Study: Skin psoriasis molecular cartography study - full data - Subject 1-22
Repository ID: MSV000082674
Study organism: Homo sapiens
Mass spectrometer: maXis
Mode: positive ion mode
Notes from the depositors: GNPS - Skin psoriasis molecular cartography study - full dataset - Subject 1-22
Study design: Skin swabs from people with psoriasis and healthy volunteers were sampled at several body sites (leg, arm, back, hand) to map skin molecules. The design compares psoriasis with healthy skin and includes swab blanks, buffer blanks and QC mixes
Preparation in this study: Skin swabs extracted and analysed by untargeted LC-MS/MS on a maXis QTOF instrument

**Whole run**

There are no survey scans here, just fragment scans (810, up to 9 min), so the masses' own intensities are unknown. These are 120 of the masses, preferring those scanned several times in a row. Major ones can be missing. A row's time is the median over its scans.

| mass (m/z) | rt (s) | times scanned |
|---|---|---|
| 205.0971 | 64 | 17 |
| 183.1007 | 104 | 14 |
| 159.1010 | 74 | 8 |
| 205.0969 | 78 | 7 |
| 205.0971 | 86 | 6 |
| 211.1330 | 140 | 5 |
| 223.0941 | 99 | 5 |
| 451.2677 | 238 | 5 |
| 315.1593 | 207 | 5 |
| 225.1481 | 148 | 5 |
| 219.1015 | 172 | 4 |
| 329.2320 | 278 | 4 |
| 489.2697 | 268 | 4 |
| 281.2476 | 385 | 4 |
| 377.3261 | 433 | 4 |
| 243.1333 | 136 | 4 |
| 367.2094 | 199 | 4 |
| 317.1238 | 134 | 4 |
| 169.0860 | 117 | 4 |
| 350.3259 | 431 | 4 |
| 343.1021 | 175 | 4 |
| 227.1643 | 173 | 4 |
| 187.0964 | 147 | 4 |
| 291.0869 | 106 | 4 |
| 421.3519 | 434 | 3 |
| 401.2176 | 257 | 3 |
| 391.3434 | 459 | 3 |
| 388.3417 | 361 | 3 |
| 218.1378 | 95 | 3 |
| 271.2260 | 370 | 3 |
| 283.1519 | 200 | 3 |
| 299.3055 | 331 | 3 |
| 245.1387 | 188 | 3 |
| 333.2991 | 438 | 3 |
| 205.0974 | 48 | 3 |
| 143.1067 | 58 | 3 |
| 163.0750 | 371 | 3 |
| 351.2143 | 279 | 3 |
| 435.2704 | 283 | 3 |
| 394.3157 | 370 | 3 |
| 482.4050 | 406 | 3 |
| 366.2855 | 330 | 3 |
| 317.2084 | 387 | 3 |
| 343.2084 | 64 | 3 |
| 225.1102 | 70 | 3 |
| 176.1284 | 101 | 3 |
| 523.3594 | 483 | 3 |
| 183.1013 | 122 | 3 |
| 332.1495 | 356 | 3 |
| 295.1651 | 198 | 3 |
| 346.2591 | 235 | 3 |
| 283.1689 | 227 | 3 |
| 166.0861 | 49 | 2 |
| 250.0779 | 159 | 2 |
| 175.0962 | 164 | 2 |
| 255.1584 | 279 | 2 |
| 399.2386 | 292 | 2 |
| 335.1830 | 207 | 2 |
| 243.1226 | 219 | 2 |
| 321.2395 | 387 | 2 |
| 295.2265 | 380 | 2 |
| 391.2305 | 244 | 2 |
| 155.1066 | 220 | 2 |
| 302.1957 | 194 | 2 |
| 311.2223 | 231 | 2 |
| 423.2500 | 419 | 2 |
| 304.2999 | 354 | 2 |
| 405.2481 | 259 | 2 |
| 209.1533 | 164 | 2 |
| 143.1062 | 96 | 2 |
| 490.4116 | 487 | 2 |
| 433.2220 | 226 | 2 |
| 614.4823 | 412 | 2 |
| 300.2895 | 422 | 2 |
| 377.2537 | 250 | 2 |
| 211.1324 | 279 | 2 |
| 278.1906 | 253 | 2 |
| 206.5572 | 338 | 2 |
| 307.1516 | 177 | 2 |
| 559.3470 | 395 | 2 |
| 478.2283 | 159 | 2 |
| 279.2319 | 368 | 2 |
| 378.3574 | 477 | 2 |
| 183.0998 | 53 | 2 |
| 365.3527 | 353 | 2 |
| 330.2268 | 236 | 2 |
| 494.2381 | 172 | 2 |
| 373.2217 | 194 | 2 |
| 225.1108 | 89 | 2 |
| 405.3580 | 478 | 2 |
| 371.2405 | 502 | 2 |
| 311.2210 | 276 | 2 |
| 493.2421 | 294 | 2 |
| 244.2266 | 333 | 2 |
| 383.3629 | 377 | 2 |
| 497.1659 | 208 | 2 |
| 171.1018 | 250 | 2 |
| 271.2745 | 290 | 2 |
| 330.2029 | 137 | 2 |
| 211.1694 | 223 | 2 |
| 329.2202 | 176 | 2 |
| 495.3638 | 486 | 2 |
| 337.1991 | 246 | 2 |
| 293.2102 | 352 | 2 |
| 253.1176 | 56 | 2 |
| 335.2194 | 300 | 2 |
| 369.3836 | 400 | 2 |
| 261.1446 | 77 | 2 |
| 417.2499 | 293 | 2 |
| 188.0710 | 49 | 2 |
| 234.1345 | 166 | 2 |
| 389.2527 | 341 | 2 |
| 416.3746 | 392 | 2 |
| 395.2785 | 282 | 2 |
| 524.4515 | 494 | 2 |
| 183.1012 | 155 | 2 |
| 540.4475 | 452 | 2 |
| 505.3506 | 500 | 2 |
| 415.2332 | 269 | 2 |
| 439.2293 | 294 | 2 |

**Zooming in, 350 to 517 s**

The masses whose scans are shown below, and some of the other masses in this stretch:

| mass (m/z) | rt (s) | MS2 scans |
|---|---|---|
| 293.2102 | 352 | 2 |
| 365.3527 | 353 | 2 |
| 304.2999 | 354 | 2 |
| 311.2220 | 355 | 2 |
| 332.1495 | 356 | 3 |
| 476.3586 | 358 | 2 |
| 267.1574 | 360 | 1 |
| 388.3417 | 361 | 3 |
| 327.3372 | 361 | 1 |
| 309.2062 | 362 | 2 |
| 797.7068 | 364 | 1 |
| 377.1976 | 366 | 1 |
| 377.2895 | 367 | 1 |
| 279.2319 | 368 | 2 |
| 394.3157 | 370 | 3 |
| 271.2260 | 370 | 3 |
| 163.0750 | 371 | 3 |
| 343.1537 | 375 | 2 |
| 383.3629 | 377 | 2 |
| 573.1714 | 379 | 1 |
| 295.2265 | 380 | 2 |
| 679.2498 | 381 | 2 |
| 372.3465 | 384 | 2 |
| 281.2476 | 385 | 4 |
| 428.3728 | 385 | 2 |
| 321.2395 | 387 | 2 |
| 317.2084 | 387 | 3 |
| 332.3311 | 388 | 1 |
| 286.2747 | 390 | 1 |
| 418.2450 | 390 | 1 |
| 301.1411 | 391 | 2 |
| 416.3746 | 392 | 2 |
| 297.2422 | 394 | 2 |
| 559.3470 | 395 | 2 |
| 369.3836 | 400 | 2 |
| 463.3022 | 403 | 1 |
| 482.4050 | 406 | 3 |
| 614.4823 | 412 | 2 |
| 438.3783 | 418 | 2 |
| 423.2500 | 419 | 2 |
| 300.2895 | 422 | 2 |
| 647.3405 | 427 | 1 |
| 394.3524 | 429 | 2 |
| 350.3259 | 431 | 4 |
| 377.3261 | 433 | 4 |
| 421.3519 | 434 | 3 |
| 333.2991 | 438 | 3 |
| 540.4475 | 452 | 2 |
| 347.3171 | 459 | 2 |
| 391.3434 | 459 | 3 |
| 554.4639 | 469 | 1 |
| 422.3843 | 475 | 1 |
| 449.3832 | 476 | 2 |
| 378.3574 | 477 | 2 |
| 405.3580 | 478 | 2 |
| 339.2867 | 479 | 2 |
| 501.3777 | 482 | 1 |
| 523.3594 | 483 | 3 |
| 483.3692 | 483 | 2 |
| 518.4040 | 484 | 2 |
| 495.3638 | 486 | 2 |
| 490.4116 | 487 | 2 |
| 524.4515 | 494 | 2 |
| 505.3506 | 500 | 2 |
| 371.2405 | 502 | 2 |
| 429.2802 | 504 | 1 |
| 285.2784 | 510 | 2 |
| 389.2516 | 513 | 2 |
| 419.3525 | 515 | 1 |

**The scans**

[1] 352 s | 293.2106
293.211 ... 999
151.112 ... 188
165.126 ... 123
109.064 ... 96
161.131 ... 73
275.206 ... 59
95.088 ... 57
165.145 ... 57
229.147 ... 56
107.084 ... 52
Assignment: The ion is C18H29O3+.

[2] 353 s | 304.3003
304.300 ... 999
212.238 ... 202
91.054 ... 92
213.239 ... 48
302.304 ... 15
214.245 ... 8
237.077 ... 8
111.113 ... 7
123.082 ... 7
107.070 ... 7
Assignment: [M]+ of C21H38N: Benzododecinium, CCCCCCCCCCCC[N+](C)(C)Cc1ccccc1, or an isomer much like it. Estimated probability 0.92. Likely class: Benzene and substituted derivatives. This scan alone may not settle the call.
Fragment ions:
91.054 C7H7+
212.238 C14H30N+ (loss of C7H8)
304.300 precursor

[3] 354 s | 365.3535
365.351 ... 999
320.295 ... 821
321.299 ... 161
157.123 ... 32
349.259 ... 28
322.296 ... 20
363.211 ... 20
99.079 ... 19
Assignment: [M+H]+ of C23H44N2O; a weak lead is N-[3-(dimethylamino)propyl]octadeca-9,12-dienamide, CCCCCC=CCC=CCCCCCCCC(=O)NCCCN(C)C or something close to it. Estimated probability 0.61. Likely class: Fatty Acyls. This scan alone may not settle the call.
Fragment ions:
320.295 C21H38NO+ (loss of C2H7N)
365.351 precursor

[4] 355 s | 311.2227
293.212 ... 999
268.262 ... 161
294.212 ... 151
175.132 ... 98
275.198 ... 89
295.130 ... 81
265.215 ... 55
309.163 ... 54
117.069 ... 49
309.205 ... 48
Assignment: Likely formula C18H30O4 ([M+H]+, ion C18H31O4+). Estimated probability 0.83.
Fragment ions:
117.069 C9H9+
175.132 C9H19O3+
265.215 C17H29O2+ (loss of CH2O2)
293.212 C18H29O3+ (loss of H2O)

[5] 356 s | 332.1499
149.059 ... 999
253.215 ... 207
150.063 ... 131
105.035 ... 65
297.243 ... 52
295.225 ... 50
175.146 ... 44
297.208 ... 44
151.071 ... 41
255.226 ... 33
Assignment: Best ion formula, uncertain: C18H22NO5+. Estimated probability 0.83.
Fragment ions:
149.059 C9H9O2+

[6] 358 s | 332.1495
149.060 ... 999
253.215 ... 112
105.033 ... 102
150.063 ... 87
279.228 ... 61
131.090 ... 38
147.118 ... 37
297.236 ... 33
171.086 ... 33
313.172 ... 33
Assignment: The ion is C18H22NO5+. This scan alone may not settle the call. Estimated probability 0.92.
Fragment ions:
105.033 C7H5O+
149.060 C9H9O2+

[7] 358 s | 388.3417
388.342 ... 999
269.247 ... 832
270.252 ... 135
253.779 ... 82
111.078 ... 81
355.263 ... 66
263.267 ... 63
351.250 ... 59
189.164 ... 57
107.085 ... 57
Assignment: Best ion formula, uncertain: C22H46NO4+. Estimated probability 0.60.
Fragment ions:
107.085 C8H11+
189.164 C14H21+
269.247 C17H33O2+
388.342 precursor

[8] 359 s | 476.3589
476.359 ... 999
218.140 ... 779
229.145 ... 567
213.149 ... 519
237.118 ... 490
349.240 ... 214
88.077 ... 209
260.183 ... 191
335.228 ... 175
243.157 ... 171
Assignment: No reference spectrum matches. No formula scored well. Fragments with one fitting formula: 88.077 C4H10NO+.

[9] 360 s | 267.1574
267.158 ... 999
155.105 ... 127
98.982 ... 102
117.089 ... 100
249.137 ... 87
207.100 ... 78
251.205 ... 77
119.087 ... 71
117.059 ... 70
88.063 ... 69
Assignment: Best ion formula, uncertain: C15H23O4+. This scan alone may not settle the call.

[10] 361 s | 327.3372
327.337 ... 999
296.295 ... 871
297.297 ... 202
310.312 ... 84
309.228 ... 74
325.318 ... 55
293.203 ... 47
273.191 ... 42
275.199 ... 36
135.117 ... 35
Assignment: Likely formula C20H42N2O ([M+H]+, ion C20H43N2O+). Estimated probability 0.94.
Fragment ions:
296.295 C19H38NO+ (loss of CH5N)
310.312 C20H40NO+ (loss of NH3)
327.337 precursor

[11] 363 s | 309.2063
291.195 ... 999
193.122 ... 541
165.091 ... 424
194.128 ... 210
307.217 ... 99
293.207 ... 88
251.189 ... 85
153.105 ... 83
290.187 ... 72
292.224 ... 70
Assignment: Likely formula C18H28O4 ([M+H]+, ion C18H29O4+). Estimated probability 0.80.
Fragment ions:
165.091 C10H13O2+
193.122 C12H17O2+
291.195 C18H27O3+ (loss of H2O)

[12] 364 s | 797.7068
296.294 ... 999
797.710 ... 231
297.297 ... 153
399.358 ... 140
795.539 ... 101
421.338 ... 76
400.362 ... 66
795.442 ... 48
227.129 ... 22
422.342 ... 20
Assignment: The ion is C46H93N4O6+. Estimated probability 0.93. Likely class: Carboxylic acids and derivatives.
Fragment ions:
296.294 C19H38NO+
399.358 C23H47N2O3+
421.338 C20H45N4O5+
797.710 precursor

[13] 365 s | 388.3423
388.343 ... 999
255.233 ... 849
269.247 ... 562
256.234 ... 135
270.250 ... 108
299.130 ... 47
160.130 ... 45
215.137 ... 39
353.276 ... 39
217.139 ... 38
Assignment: Best ion formula, uncertain: C22H46NO4+. This scan alone may not settle the call. Estimated probability 0.72.
Fragment ions:
255.233 C16H31O2+
269.247 C17H33O2+
388.343 precursor

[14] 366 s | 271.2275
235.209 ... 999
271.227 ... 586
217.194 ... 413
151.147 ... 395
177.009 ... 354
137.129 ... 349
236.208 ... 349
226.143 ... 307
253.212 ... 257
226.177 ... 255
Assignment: Best ion formula, uncertain: C16H31O3+.

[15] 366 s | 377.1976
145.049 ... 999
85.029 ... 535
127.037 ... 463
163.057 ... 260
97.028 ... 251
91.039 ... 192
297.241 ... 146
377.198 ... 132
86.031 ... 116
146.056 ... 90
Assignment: Likely formula C16H34O6S ([M+Na]+, ion C16H34NaO6S+). This scan alone may not settle the call. Estimated probability 0.86.
Ranked candidates for C16H34O6S [M+Na]+:
2-(2-dodecoxyethoxy)ethyl hydrogen sulfate, CCCCCCCCCCCCOCCOCCOS(=O)(=O)O (0.38)
something else (0.62)
Fragment ions:
85.029 C4H5O2+
91.039 C3H7O3+
97.028 C5H5O2+
127.037 C4H8NaO3+
145.049 C6H9O4+
163.057 C10H11S+
297.241 C16H34NaO3+ (loss of SO3)
377.198 precursor

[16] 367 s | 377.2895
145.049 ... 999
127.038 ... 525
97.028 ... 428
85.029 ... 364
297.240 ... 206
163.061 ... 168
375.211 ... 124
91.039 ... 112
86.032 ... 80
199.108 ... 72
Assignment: Likely formula C20H40O6 ([M+H]+, ion C20H41O6+). Estimated probability 0.93. Likely class: Fatty Acyls.
Ranked candidates for C20H40O6 [M+H]+:
2-(hydroxymethyl)-6-tetradecoxyoxane-3,4,5-triol, CCCCCCCCCCCCCCOC1OC(CO)C(O)C(O)C1O (0.50)
2-[(1R)-1,2-dihydroxyethyl]-5-tetradecoxyoxolane-3,4-diol, CCCCCCCCCCCCCCOC1OC(C(O)CO)C(O)C1O (0.04)
something else (0.46)
Fragment ions:
85.029 C4H5O2+
91.039 C3H7O3+
97.028 C5H5O2+
127.038 C6H7O3+
145.049 C6H9O4+
163.061 C6H11O5+
297.240 C18H33O3+

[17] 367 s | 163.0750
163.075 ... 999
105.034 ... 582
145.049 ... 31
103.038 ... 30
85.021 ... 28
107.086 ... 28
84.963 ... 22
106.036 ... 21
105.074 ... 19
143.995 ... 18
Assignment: The ion is C10H11O2+. This scan alone may not settle the call. Estimated probability 0.94.
Ranked candidates:
Allyl benzoate, C=CCOC(=O)c1ccccc1 as [M+H]+ (0.30)
Benzoylacetone, CC(=O)CC(=O)c1ccccc1 as [M+H]+ (0.09)
3-hydroxypropyl benzoate, O=C(OCCCO)c1ccccc1 as [M+H-H2O]+ (0.05)
something else (0.56)
Fragment ions:
105.034 C7H5O+ (loss of C3H6O)
107.086 C8H11+ (loss of C2O2)
163.075 precursor

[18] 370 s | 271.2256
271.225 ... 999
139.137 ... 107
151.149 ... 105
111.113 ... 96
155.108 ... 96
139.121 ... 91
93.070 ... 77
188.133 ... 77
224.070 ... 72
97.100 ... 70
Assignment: Best ion formula, uncertain: C16H31O3+. This scan alone may not settle the call.

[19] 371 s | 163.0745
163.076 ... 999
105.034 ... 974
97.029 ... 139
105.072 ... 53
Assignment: Best ion formula, uncertain: C10H11O2+. May be an in-source fragment. Estimated probability 0.87.
Fragment ions:
97.029 C5H5O2+ (loss of C5H6)
105.034 C7H5O+ (loss of C3H6O)
163.076 precursor

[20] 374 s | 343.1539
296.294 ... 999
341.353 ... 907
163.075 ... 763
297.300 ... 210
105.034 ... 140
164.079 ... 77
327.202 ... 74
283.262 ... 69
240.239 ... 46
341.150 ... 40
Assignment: The ion is C20H23O5+. Some main peaks are unassigned, so the spectrum may be mixed.

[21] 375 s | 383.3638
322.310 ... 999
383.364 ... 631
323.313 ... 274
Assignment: Likely formula C23H46N2O2 ([M+H]+, ion C23H47N2O2+). Estimated probability 0.72.
Ranked candidates for C23H46N2O2 [M+H]+:
CCCCCCCCC=CCCCCCCCC(=O)NCCC[N+](C)(C)[O-] (0.19)
something else (0.81)
Fragment ions:
322.310 C21H40NO+ (loss of C2H7NO)
383.364 precursor

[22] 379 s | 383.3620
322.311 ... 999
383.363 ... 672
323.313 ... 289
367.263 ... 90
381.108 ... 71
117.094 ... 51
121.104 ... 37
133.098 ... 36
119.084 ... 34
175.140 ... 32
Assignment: Likely formula C23H46N2O2 ([M+H]+, ion C23H47N2O2+). Estimated probability 0.89.
Ranked candidates:
CCCCCCCCC=CCCCCCCCC(=O)NCCC[N+](C)(C)[O-] as [M+H]+ (0.20)
CCCCCCCCC=CCCCCCCCC(=O)NCCC[N+](C)(C)O as [M]+ (0.13)
something else (0.67)
Fragment ions:
322.311 C21H40NO+ (loss of C2H7NO)
383.363 precursor

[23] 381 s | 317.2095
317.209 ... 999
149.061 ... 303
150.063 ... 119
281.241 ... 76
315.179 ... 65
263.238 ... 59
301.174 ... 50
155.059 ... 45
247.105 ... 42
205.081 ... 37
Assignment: Best ion formula, uncertain: C20H29O3+. This scan alone may not settle the call.

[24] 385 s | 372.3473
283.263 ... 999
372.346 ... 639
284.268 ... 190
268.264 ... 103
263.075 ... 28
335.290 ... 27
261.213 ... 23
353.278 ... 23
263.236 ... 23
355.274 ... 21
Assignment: Best ion formula, uncertain: C22H46NO3+. This scan alone may not settle the call. Estimated probability 0.80.
Ranked candidates for C22H46NO3 [M]+:
2-hexadecanoyloxyethyl-(2-hydroxyethyl)-dimethylazanium, CCCCCCCCCCCCCCCC(=O)OCC[N+](C)(C)CCO (0.10)
something else (0.90)
Fragment ions:
268.264 C17H34NO+
283.263 C18H35O2+ (loss of C4H11NO)
372.346 precursor

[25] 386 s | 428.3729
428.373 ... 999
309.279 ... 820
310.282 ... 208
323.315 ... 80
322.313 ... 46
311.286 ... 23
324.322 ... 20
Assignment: The ion is C25H50NO4+. This scan alone may not settle the call. Estimated probability 0.97.
Ranked candidates for C25H50NO4 [M]+:
CCCCCCCCC=CCCCCCCCC(=O)OCC[N+](C)(CCO)CCO (0.10)
CCCCCCCCCCCCCCCC(CC(=O)OCC[N+](C)(C)C)OC(C)=O (in silico) (0.05)
something else (0.85)
Fragment ions:
309.279 C20H37O2+
428.373 precursor

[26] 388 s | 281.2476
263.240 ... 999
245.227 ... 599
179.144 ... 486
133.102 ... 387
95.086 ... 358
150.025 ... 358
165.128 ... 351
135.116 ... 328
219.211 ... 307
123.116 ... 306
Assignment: The ion is C18H33O2+.

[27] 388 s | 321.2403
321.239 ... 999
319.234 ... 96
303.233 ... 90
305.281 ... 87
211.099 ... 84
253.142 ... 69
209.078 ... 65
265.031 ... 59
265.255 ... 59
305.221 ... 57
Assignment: Best ion formula, uncertain: C18H34NaO3+. This ion alone may not settle the call.

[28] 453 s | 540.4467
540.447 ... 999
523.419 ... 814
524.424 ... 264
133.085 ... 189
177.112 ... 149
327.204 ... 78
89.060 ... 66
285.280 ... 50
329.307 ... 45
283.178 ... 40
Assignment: Likely formula C28H58O8 ([M+NH4]+, ion C28H62NO8+). Estimated probability 0.90. Likely class: Organooxygen compounds.
Ranked candidates for C28H58O8 [M+NH4]+:
CCCCCCCCCCCCCCOCCOCCOCCOCCOCCOCCOCCO (0.46)
something else (0.54)
Fragment ions:
285.280 C18H37O2+
523.419 C28H59O8+ (loss of NH3)
540.447 precursor

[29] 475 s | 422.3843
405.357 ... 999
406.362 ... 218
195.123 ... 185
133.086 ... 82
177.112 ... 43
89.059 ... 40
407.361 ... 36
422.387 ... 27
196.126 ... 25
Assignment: [M+NH4]+ of C23H48O5; a weak lead is 2-[2-[2-(2-pentadecoxyethoxy)ethoxy]ethoxy]ethanol, CCCCCCCCCCCCCCCOCCOCCOCCOCCO or something close to it. Estimated probability 0.65. Likely class: Organooxygen compounds.
Fragment ions:
195.123 C8H19O5+
405.357 C23H49O5+ (loss of NH3)
422.387 precursor

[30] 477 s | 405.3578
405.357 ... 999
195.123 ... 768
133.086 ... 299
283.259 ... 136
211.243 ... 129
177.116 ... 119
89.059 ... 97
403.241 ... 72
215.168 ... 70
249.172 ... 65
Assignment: Comes out with scan 29, and the two masses fit one molecule, C23H48O5, as [M+NH4]+ there and [M+H]+ here. The ion is then C23H49O5+.
Fragment ions:
195.123 C8H19O5+
211.243 C15H31+
405.357 precursor

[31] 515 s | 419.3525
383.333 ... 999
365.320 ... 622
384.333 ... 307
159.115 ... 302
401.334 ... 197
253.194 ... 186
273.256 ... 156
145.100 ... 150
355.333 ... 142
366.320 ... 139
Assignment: The ion is C27H47O3+. Estimated probability 0.97.
Ranked candidates for C27H46O3 [M+H]+:
CC(C)=CCCC(C)C1CCC2C3C(O)CC4CC(O)CCC4(C)C3CC(O)C12C (0.14)
4beta,7alpha-dihydroxycholesterol, CC(C)CCCC(C)C1CCC2C3C(O)C=C4C(O)C(O)CCC4(C)C3CCC12C (0.10)
7alpha,25-dihydroxycholesterol, CC(CCCC(C)(C)O)C1CCC2C3C(O)C=C4CC(O)CCC4(C)C3CCC12C (0.08)
7alpha,12alpha-dihydroxy-5beta-cholestan-3-one, CC(C)CCCC(C)C1CCC2C3C(O)CC4CC(=O)CCC4(C)C3CC(O)C12C (0.08)
cholestan-6-oxo-3,5-diol (LMST01010126), CC(C)CCCC(C)C1CCC2C3CC(=O)C4(O)CC(O)CCC4(C)C3CCC12C (0.03)
something else (0.57)
Fragment ions:
145.100 C11H13+
273.256 C20H33+
355.333 C26H43+ (loss of CH2O2 + H2O)
365.320 C27H41+ (loss of 3 H2O)
383.333 C27H43O+ (loss of 2 H2O)

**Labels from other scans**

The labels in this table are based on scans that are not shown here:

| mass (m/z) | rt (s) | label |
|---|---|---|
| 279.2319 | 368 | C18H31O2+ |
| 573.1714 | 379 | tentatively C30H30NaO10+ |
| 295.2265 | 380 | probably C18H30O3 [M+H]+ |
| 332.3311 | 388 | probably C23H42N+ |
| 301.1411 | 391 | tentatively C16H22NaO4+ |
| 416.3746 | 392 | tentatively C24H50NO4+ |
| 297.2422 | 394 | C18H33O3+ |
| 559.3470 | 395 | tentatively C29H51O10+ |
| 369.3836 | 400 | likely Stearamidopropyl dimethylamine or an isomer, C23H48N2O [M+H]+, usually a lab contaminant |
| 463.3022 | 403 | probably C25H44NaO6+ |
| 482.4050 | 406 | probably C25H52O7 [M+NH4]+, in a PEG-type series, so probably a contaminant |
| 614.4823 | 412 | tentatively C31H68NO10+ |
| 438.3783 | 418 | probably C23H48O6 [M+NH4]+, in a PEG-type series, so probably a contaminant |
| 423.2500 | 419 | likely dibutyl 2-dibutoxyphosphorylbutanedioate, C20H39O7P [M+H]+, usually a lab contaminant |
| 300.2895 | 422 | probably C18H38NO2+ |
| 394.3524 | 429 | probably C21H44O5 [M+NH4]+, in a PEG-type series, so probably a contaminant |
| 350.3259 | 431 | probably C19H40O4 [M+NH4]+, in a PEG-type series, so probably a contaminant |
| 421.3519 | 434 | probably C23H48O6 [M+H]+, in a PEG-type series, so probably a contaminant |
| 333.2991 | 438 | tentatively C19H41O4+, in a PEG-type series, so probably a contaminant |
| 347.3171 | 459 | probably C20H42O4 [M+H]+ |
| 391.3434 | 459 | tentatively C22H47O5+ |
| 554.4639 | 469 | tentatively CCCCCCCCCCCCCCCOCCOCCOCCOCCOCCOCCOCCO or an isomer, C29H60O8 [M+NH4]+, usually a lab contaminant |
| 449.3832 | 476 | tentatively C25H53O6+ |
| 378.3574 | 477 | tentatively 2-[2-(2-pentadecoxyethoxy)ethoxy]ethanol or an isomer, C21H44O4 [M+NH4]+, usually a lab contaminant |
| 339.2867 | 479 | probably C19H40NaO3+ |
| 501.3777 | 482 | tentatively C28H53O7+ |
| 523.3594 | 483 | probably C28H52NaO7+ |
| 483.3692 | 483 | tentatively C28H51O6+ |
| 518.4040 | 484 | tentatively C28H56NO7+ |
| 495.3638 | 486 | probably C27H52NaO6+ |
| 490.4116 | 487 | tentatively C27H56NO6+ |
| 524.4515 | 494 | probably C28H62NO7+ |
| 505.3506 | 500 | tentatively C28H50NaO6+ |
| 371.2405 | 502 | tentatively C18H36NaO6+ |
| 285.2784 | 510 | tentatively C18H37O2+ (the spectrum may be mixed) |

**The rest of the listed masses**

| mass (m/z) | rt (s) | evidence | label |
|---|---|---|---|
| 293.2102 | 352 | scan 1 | probably C18H29O3+ |
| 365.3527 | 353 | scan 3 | tentatively N-[3-(dimethylamino)propyl]octadeca-9,12-dienamide or an isomer, C23H44N2O [M+H]+ |
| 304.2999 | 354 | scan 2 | likely Benzododecinium or an isomer, C21H38N [M]+, usually a lab contaminant |
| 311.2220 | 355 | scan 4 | probably C18H30O4 [M+H]+ |
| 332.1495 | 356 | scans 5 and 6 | tentatively C18H22NO5+ |
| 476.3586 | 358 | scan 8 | no label |
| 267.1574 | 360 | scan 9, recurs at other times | tentatively C15H23O4+ (perhaps background, or a peak's tail) |
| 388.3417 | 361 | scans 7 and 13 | tentatively C22H46NO4+ |
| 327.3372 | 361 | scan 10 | probably C20H42N2O [M+H]+ |
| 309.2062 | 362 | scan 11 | probably C18H28O4 [M+H]+ |
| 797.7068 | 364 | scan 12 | C46H93N4O6+ |
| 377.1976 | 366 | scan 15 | probably C16H34O6S [M+Na]+ |
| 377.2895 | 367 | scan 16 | probably C20H40O6 [M+H]+ |
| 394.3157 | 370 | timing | probably [M+NH4]+ of the molecule that gives 377.2895 (C20H40O6) |
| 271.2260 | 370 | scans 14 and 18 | tentatively C16H31O3+ |
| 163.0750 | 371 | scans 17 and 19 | probably C10H11O2+ |
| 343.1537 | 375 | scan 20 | probably C20H23O5+ (the spectrum may be mixed) |
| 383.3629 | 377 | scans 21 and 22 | probably C23H46N2O2 [M+H]+ |
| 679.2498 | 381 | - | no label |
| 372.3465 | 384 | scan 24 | tentatively C22H46NO3+ |
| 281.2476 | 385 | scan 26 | probably C18H33O2+ |
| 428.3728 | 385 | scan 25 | probably C25H50NO4+ |
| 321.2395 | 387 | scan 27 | tentatively C18H34NaO3+ |
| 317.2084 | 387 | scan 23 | tentatively C20H29O3+ |
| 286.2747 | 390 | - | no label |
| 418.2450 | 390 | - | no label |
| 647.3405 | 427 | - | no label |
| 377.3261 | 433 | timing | probably [M+H]+ of the molecule that gives 394.3524 (C21H44O5), in a PEG-type series, so probably a contaminant |
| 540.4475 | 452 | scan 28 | probably C28H58O8 [M+NH4]+ |
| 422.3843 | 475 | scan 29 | tentatively 2-[2-[2-(2-pentadecoxyethoxy)ethoxy]ethoxy]ethanol or an isomer, C23H48O5 [M+NH4]+, usually a lab contaminant |
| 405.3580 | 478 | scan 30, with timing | probably [M+H]+ of the molecule that gives 422.3843 (C23H48O5), usually a lab contaminant |
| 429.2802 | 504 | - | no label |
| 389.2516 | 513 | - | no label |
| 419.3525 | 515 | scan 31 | C27H47O3+ |

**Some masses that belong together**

- At 367 s, 2 masses probably come from one molecule, C20H40O6: 377.2895 [M+H]+ and 394.3157 [M+NH4]+.
- At 429 s, 2 masses probably come from one molecule, C21H44O5, in a PEG-type series, so probably a contaminant: 394.3524 [M+NH4]+ and 377.3261 [M+H]+.
- At 475 s, 2 masses probably come from one molecule, tentatively 2-[2-[2-(2-pentadecoxyethoxy)ethoxy]ethoxy]ethanol or an isomer (C23H48O5), usually a lab contaminant: 422.3843 [M+NH4]+ and 405.3580 [M+H]+.